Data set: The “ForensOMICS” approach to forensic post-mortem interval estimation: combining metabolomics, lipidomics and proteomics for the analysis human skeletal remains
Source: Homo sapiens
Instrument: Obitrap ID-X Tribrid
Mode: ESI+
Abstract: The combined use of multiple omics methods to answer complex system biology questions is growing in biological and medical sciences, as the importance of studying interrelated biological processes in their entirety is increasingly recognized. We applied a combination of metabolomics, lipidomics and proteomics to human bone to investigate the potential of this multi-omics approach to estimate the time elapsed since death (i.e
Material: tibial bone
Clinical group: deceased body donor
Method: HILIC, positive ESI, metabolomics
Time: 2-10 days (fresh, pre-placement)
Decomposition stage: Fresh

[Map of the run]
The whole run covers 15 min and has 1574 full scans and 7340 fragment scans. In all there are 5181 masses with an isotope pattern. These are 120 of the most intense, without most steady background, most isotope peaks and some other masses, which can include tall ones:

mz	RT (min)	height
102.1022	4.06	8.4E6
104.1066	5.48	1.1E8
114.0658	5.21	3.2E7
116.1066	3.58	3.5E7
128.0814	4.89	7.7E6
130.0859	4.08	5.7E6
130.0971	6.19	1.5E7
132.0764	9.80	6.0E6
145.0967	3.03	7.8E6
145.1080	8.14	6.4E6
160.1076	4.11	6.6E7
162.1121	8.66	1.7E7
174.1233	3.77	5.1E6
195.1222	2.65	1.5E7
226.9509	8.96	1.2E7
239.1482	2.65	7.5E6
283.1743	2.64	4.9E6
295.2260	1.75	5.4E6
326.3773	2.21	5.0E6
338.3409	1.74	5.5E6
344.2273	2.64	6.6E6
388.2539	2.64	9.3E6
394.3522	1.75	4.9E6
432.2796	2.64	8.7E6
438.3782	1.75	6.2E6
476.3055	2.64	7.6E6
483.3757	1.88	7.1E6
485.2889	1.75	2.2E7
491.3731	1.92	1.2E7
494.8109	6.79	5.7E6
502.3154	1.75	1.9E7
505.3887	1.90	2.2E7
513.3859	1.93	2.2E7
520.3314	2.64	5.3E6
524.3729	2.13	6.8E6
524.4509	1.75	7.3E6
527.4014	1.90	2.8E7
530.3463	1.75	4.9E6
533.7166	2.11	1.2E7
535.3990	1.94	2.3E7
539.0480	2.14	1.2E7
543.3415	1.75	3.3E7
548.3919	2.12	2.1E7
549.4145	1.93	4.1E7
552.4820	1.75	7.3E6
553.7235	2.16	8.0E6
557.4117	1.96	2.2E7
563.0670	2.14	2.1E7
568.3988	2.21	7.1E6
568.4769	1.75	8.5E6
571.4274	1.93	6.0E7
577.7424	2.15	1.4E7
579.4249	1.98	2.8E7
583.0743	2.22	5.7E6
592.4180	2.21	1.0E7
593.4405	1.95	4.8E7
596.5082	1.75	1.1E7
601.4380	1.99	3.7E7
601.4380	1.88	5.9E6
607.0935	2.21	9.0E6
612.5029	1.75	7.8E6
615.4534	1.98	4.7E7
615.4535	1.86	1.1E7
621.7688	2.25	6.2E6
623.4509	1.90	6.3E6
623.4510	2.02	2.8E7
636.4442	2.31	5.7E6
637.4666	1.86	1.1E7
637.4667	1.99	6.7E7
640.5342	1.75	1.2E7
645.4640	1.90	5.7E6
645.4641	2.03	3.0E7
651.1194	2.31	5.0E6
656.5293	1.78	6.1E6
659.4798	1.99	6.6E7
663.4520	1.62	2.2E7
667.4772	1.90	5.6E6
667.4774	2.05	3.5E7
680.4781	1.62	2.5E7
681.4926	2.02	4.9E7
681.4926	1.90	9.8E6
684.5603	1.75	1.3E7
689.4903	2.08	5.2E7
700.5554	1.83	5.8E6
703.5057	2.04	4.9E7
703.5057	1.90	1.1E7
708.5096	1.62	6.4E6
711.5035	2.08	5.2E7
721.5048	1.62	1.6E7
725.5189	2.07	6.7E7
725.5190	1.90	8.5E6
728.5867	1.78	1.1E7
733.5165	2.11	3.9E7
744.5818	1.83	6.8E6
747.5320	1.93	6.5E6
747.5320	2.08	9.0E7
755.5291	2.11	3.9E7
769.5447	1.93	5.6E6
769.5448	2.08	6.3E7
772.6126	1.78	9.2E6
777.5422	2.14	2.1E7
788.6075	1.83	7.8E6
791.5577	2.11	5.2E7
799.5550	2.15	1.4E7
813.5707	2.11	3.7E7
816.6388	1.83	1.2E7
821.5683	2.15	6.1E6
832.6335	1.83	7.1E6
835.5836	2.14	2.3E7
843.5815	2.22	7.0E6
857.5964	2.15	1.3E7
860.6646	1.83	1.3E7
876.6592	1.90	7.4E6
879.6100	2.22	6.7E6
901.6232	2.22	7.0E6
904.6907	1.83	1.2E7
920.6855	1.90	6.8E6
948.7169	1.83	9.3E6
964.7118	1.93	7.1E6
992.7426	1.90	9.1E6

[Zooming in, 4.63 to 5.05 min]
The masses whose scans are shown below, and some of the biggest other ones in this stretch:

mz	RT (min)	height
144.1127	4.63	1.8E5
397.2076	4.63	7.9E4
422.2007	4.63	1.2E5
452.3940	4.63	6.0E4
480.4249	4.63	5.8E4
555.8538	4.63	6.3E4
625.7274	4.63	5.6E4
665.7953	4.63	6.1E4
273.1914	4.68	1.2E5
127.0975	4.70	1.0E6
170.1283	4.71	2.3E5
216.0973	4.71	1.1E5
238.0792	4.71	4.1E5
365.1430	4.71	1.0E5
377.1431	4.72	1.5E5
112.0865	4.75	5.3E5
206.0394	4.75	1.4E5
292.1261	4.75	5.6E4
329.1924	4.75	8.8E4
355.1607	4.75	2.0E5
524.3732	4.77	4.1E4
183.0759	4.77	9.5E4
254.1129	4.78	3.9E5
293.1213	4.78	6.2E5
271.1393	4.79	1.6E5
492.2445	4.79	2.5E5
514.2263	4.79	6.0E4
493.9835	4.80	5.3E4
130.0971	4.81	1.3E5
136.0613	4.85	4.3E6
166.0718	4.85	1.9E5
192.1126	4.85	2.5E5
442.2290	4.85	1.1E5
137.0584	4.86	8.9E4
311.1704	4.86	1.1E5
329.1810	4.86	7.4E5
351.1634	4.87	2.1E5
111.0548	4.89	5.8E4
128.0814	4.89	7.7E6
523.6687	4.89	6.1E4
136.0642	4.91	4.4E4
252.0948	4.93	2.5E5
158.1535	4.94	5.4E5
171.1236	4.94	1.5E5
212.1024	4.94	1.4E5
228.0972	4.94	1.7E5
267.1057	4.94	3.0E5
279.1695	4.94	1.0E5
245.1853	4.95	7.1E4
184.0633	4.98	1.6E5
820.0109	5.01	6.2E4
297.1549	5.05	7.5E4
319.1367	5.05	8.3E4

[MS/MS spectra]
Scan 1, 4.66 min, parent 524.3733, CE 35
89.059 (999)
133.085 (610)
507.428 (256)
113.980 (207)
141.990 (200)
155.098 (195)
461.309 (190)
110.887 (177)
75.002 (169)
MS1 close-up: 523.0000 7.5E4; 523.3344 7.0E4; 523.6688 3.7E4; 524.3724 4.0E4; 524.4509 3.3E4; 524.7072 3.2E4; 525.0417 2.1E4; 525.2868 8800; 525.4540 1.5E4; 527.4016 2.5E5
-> No confident formula. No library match. The spectrum may be mixed.

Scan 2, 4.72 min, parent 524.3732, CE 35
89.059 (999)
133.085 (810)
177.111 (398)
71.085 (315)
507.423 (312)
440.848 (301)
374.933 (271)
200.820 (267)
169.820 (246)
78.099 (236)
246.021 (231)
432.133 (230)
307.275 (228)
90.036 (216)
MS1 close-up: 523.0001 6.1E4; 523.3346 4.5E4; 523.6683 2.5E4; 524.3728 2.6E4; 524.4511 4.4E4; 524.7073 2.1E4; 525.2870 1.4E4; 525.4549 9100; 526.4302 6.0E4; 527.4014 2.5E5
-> No confident formula. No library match. The spectrum may be mixed.

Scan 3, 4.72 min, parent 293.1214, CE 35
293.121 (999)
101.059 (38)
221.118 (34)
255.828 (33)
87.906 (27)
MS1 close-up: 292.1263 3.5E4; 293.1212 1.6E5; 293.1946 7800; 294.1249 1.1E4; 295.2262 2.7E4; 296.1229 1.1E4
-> Ion formula probably C11H18N4NaO4+. A better scan would help confirm this.

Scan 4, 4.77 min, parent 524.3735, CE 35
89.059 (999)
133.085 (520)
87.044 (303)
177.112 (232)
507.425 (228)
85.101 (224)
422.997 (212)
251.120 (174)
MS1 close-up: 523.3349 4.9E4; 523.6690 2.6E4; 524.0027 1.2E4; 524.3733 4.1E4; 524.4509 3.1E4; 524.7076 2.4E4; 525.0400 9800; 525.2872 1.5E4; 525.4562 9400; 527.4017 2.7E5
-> No confident formula. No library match. The spectrum may be mixed.

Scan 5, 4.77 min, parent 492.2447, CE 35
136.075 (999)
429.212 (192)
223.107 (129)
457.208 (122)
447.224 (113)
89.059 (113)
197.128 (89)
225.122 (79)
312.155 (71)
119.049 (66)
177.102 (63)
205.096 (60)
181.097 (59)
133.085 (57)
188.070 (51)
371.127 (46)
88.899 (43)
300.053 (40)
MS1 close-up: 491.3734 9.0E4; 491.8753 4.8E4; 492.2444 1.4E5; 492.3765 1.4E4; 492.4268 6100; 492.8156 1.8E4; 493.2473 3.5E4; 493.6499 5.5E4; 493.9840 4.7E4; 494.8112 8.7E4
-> Likely formula C23H33N5O7 ([M+H]+, ion C23H34N5O7+). (p = 0.87). Likely class: Polypeptides.
Ranked candidates for C23H33N5O7 [M+H]+: CC(C)CC(NC(=O)C1CCC(=O)N1)C(=O)NC(CO)C(=O)NC(Cc1ccc(O)cc1)C(N)=O (in silico): 14%; none of these: 86%
Peak assignments: 89.059 = C4H9O2+; 119.049 = C8H7O+; 133.085 = C6H13O3+; 136.075 = C8H10NO+; 177.102 = C10H13N2O+; 181.097 = C9H13N2O2+; 188.070 = C11H10NO2+; 197.128 = C10H17N2O2+; 205.096 = C11H13N2O2+; 223.107 = C11H15N2O3+; 225.122 = C11H17N2O3+; 429.212 = C22H29N4O5+ loss of CH5NO2; 457.208 = C23H29N4O6+ loss of H2O + NH3

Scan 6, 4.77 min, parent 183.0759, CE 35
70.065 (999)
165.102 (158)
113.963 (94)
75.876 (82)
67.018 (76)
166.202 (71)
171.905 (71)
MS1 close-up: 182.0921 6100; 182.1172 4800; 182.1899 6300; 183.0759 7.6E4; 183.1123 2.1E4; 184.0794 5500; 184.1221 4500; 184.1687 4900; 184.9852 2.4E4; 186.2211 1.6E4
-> Likely formula C8H10N2O3 ([M+H]+, ion C8H11N2O3+). (p = 0.83).
Ranked candidates for C8H10N2O3 [M+H]+: 2-[(2S)-pyrrolidin-2-yl]-1,3-oxazole-4-carboxylic acid, O=C(O)c1coc(C2CCCN2)n1: 13%; none of these: 87%
Peak assignments: 67.018 = C4H3O+; 70.065 = C4H8N+

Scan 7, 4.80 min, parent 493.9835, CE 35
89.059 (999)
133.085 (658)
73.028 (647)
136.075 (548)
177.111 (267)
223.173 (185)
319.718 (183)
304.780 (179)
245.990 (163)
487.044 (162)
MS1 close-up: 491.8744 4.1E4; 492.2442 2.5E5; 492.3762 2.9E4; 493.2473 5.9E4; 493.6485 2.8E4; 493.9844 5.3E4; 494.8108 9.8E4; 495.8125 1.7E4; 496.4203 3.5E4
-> No confident formula. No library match.

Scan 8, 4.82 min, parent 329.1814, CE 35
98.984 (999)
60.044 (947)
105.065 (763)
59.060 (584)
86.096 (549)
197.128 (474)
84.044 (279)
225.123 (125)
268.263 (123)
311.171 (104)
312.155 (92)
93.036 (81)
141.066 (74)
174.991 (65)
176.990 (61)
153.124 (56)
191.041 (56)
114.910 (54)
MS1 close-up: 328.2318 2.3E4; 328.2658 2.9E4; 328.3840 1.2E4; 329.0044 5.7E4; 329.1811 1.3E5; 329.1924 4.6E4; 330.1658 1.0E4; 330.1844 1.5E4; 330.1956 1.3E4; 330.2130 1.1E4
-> Likely formula C14H24N4O5 ([M+H]+, ion C14H25N4O5+). (p = 0.95).
Ranked candidates for C14H24N4O5 [M+H]+: CC(C)CC(NC(=O)C1CCC(=O)N1)C(=O)NC(CO)C(N)=O (in silico): 15%; none of these: 85%
Peak assignments: 59.060 = C2H7N2+; 60.044 = C2H6NO+; 84.044 = C4H6NO+; 86.096 = C5H12N+; 105.065 = C3H9N2O2+; 141.066 = C6H9N2O2+; 191.041 = C4H7N4O5+; 197.128 = C10H17N2O2+; 225.123 = C11H17N2O3+

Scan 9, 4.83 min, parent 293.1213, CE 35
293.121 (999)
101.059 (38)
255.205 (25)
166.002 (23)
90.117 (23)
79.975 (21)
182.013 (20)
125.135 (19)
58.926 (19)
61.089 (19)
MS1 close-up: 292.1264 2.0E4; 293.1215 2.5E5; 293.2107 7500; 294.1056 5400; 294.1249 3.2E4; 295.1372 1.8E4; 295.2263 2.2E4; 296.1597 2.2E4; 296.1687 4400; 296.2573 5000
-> Ion formula probably C11H18N4NaO4+. A better scan would help confirm this.

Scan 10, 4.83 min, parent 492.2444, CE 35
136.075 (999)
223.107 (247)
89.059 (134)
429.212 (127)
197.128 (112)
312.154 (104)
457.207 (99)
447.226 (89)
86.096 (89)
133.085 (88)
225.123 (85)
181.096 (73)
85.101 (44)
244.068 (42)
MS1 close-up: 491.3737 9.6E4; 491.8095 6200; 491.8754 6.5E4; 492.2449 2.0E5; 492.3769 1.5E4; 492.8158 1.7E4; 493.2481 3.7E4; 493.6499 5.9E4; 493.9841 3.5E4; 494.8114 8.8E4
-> Likely formula C23H33N5O7 ([M+H]+, ion C23H34N5O7+). (p = 0.87). Likely class: Polypeptides.
Ranked candidates for C23H33N5O7 [M+H]+: CC(C)CC(NC(=O)C1CCC(=O)N1)C(=O)NC(CO)C(=O)NC(Cc1ccc(O)cc1)C(N)=O (in silico): 14%; none of these: 86%
Peak assignments: 85.101 = C6H13+; 86.096 = C5H12N+; 89.059 = C4H9O2+; 133.085 = C6H13O3+; 136.075 = C8H10NO+; 181.096 = C9H13N2O2+; 197.128 = C10H17N2O2+; 223.107 = C11H15N2O3+; 225.123 = C11H17N2O3+; 312.154 = C14H22N3O5+; 429.212 = C22H29N4O5+ loss of CH5NO2; 457.207 = C23H29N4O6+ loss of H2O + NH3

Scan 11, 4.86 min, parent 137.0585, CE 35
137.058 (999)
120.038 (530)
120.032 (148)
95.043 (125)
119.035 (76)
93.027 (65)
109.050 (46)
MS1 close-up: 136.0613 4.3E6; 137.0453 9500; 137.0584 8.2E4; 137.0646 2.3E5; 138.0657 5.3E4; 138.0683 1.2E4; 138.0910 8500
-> No confident formula. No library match. The spectrum may be mixed.

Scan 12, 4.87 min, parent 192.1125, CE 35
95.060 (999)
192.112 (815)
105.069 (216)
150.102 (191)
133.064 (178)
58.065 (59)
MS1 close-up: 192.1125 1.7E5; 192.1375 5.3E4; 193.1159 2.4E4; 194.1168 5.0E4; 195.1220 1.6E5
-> Likely formula C10H13N3O ([M+H]+, ion C10H14N3O+). (p = 0.76).
Ranked candidates for C10H13N3O [M+H]+: N-[2-(1H-imidazol-5-yl)ethyl]pent-4-ynamide, C#CCCC(=O)NCCc1cnc[nH]1: 34%; 3-[2-(1H-imidazol-5-yl)ethylamino]cyclopent-2-en-1-one, O=C1C=C(NCCc2cnc[nH]2)CC1: 8%; none of these: 58%
Peak assignments: 58.065 = C3H8N+; 95.060 = C5H7N2+ loss of C5H7NO; 105.069 = C8H9+ loss of C2H5N3O; 133.064 = C9H9O+ loss of CH5N3; 150.102 = C8H12N3+ loss of C2H2O; 192.112 = precursor

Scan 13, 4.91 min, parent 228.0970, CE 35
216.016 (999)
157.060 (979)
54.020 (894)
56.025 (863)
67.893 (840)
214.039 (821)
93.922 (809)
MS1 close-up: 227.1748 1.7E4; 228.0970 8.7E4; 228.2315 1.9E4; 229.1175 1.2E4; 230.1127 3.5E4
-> The ion is C9H14N3O4+. A better scan would help confirm this.

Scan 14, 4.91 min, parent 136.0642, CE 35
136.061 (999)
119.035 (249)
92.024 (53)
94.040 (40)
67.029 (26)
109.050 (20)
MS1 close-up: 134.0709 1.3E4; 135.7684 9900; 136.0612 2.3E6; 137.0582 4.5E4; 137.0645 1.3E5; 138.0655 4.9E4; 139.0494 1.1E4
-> No confident formula. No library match. The spectrum may be mixed.

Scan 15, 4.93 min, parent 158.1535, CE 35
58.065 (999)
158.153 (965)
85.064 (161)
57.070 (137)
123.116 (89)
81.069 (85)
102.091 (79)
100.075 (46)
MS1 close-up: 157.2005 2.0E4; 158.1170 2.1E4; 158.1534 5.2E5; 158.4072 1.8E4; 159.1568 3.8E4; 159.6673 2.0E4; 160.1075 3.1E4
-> [M+H]+ of C9H19NO, probably 2,2,6,6-Tetramethyl-4-piperidinol, CC1(C)CC(O)CC(C)(C)N1. (p = 0.76).
Ranked candidates for C9H19NO [M+H]+: 2,2,6,6-Tetramethyl-4-piperidinol, CC1(C)CC(O)CC(C)(C)N1: 76%; none of these: 24%
Peak assignments: 57.070 = C4H9+; 58.065 = C3H8N+; 81.069 = C6H9+; 85.064 = C5H9O+ loss of C4H11N; 100.075 = C5H10NO+ loss of C4H10; 102.091 = C5H12NO+ loss of C4H8; 123.116 = C9H15+ loss of H2O + NH3; 158.153 = precursor

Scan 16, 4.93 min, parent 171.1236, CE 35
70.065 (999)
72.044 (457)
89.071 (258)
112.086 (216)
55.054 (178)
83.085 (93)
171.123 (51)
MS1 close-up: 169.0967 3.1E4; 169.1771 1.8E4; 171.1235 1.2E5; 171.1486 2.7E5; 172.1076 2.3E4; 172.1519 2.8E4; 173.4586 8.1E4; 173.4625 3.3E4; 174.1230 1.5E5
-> Likely formula C7H14N4O ([M+H]+, ion C7H15N4O+). (p = 0.76) The spectrum may be mixed.
Ranked candidates for C7H14N4O [M+H]+: CC(=O)NC1CCCN1C(=N)N (in silico): 14%; CC(=O)NCCC1CN=C(N)N1: 6%; CNC(=O)C1CCCN1C(=N)N (in silico): 3%; N=C(N)N1CCCC1CC(N)=O (in silico): 3%; none of these: 74%
Peak assignments: 55.054 = C4H7+; 70.065 = C4H8N+; 72.044 = C3H6NO+ loss of C4H9N3; 89.071 = C3H9N2O+ loss of C4H6N2; 112.086 = C5H10N3+ loss of C2H5NO; 171.123 = precursor

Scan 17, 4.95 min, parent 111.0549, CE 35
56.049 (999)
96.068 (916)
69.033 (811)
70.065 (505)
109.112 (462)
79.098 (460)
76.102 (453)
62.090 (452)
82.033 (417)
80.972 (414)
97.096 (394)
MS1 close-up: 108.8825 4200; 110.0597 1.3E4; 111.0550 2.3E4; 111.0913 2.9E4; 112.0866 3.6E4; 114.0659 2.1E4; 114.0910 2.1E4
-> Ion formula probably C5H7N2O+. The spectrum may be mixed.

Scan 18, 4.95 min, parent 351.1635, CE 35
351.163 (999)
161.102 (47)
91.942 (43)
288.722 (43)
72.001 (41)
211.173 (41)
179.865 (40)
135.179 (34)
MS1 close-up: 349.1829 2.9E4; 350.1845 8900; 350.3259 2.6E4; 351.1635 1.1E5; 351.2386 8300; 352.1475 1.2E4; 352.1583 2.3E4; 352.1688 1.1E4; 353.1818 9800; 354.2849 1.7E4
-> Appears at about the same time as scan 8, and the two masses fit one molecule, C14H24N4O5, as [M+H]+ there and [M+Na]+ here. So this ion is probably C14H24N4NaO5+.

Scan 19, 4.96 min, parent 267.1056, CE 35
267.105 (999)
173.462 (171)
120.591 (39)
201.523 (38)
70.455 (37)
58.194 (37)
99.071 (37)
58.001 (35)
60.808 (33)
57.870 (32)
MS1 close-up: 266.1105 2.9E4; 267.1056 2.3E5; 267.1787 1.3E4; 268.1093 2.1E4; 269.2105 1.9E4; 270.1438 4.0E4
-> The ion is C9H16N4NaO4+. This ion alone may not settle the call.

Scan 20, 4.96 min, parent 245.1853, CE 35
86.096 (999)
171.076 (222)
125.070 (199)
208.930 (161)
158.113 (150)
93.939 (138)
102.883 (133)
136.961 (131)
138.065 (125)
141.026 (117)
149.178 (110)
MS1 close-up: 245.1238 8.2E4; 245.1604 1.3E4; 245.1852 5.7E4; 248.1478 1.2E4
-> Ion formula probably C12H25N2O3+. The spectrum may be mixed.

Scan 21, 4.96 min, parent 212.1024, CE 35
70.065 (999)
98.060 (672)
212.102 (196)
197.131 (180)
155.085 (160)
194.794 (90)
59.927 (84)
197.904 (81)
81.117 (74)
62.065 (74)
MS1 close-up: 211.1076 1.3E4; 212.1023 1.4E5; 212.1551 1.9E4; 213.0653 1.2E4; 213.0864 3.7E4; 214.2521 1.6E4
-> The ion is C9H14N3O3+. A better scan would help confirm this. (p = 0.95).
Peak assignments: 70.065 = C4H8N+; 98.060 = C5H8NO+; 212.102 = precursor

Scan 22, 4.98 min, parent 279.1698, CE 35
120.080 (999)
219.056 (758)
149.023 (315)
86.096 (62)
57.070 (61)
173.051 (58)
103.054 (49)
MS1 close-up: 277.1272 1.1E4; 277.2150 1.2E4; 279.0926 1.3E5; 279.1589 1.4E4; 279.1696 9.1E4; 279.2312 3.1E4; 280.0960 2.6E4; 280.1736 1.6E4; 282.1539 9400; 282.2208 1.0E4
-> Likely formula C15H22N2O3 ([M+H]+, ion C15H23N2O3+). (p = 0.86) Likely class: Carboxylic acids and derivatives. The spectrum may be mixed.
Ranked candidates for C15H22N2O3 [M+H]+: H-Leu-Phe-OH, CC(C)CC(N)C(=O)NC(Cc1ccccc1)C(=O)O: 12%; H-Phe-Leu-OH, CC(C)CC(NC(=O)C(N)Cc1ccccc1)C(=O)O: 6%; H-Ile-Phe, CCC(C)C(N)C(=O)NC(Cc1ccccc1)C(=O)O: 5%; Phenylalanylisoleucine, CCC(C)C(NC(=O)C(N)Cc1ccccc1)C(=O)O: 3%; none of these: 74%
Peak assignments: 57.070 = C4H9+; 86.096 = C5H12N+; 103.054 = C8H7+; 120.080 = C8H10N+; 149.023 = C8H5O3+

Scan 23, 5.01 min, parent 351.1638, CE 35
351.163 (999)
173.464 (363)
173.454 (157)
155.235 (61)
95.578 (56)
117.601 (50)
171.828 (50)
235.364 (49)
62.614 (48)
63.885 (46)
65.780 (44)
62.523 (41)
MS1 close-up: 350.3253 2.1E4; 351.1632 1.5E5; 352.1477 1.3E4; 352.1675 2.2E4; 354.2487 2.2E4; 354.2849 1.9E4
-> Elutes with scan 8, and together they fit one molecule, C14H24N4O5, as [M+H]+ there and [M+Na]+ here. So this ion is probably C14H24N4NaO5+.

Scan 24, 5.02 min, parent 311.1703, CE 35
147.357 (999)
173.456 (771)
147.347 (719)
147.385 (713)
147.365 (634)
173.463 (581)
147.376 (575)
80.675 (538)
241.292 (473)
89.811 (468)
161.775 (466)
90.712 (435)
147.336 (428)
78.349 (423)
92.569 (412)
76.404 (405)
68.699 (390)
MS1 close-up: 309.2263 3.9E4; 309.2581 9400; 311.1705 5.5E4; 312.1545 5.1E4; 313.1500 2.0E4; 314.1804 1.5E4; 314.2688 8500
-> Ion formula probably C14H23N4O4+. A better scan would help confirm this. Some main peaks are unassigned, so the spectrum may be mixed.

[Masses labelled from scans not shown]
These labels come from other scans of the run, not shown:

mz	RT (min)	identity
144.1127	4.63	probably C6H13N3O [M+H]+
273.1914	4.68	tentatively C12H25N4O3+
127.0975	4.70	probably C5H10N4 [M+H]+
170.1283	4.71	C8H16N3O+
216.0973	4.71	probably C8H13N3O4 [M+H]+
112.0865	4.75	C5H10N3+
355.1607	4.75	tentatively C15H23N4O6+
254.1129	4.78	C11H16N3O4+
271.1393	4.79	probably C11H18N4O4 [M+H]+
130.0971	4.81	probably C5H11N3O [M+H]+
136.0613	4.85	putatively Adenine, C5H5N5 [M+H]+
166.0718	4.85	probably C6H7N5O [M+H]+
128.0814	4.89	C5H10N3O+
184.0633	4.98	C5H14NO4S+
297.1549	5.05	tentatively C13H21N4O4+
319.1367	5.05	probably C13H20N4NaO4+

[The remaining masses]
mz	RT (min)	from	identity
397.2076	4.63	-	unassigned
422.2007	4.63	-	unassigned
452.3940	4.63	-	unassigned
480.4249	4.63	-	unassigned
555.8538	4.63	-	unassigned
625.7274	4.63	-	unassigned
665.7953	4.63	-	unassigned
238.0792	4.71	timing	probably [M+Na]+ of the molecule that gives 216.0973 (C8H13N3O4)
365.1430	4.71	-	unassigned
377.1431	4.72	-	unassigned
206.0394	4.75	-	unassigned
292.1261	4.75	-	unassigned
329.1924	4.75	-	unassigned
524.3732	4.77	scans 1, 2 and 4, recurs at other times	unassigned (perhaps background, or a peak's tail)
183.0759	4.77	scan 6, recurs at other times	probably C8H10N2O3 [M+H]+ (perhaps background, or a peak's tail)
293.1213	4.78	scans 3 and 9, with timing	probably [M+Na]+ of the molecule that gives 271.1393 (C11H18N4O4)
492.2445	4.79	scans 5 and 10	probably C23H33N5O7 [M+H]+
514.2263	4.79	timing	probably [M+Na]+ of the molecule that gives 492.2445 (C23H33N5O7)
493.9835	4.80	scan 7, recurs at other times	unassigned (perhaps background, or a peak's tail)
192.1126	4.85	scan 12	probably C10H13N3O [M+H]+
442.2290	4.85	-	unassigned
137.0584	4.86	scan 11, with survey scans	probably an isotope peak of 136.0613
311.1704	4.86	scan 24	tentatively C14H23N4O4+ (the spectrum may be mixed)
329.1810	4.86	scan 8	probably C14H24N4O5 [M+H]+
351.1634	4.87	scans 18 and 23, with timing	probably [M+Na]+ of the molecule that gives 329.1810 (C14H24N4O5)
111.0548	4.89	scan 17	tentatively C5H7N2O+ (the spectrum may be mixed)
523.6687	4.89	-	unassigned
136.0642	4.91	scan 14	unassigned
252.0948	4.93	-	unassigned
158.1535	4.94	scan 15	likely 2,2,6,6-Tetramethyl-4-piperidinol, C9H19NO [M+H]+, usually a lab contaminant
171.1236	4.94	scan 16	probably C7H14N4O [M+H]+ (the spectrum may be mixed)
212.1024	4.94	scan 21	probably C9H14N3O3+
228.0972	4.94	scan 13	probably C9H14N3O4+
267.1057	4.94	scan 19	probably C9H16N4NaO4+
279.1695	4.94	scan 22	probably C15H22N2O3 [M+H]+ (the spectrum may be mixed)
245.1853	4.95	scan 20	tentatively C12H25N2O3+ (the spectrum may be mixed)
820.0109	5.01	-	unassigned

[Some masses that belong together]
- At 4.71 min, 2 masses probably come from one molecule, C8H13N3O4: 216.0973 [M+H]+ and 238.0792 [M+Na]+.
- At 4.79 min, 2 masses probably come from one molecule, C23H33N5O7: 492.2445 [M+H]+ and 514.2263 [M+Na]+.
- At 4.79 min, 2 masses probably come from one molecule, C11H18N4O4: 271.1393 [M+H]+ and 293.1213 [M+Na]+.
- At 4.86 min, 2 masses probably come from one molecule, C14H24N4O5: 329.1810 [M+H]+ and 351.1634 [M+Na]+.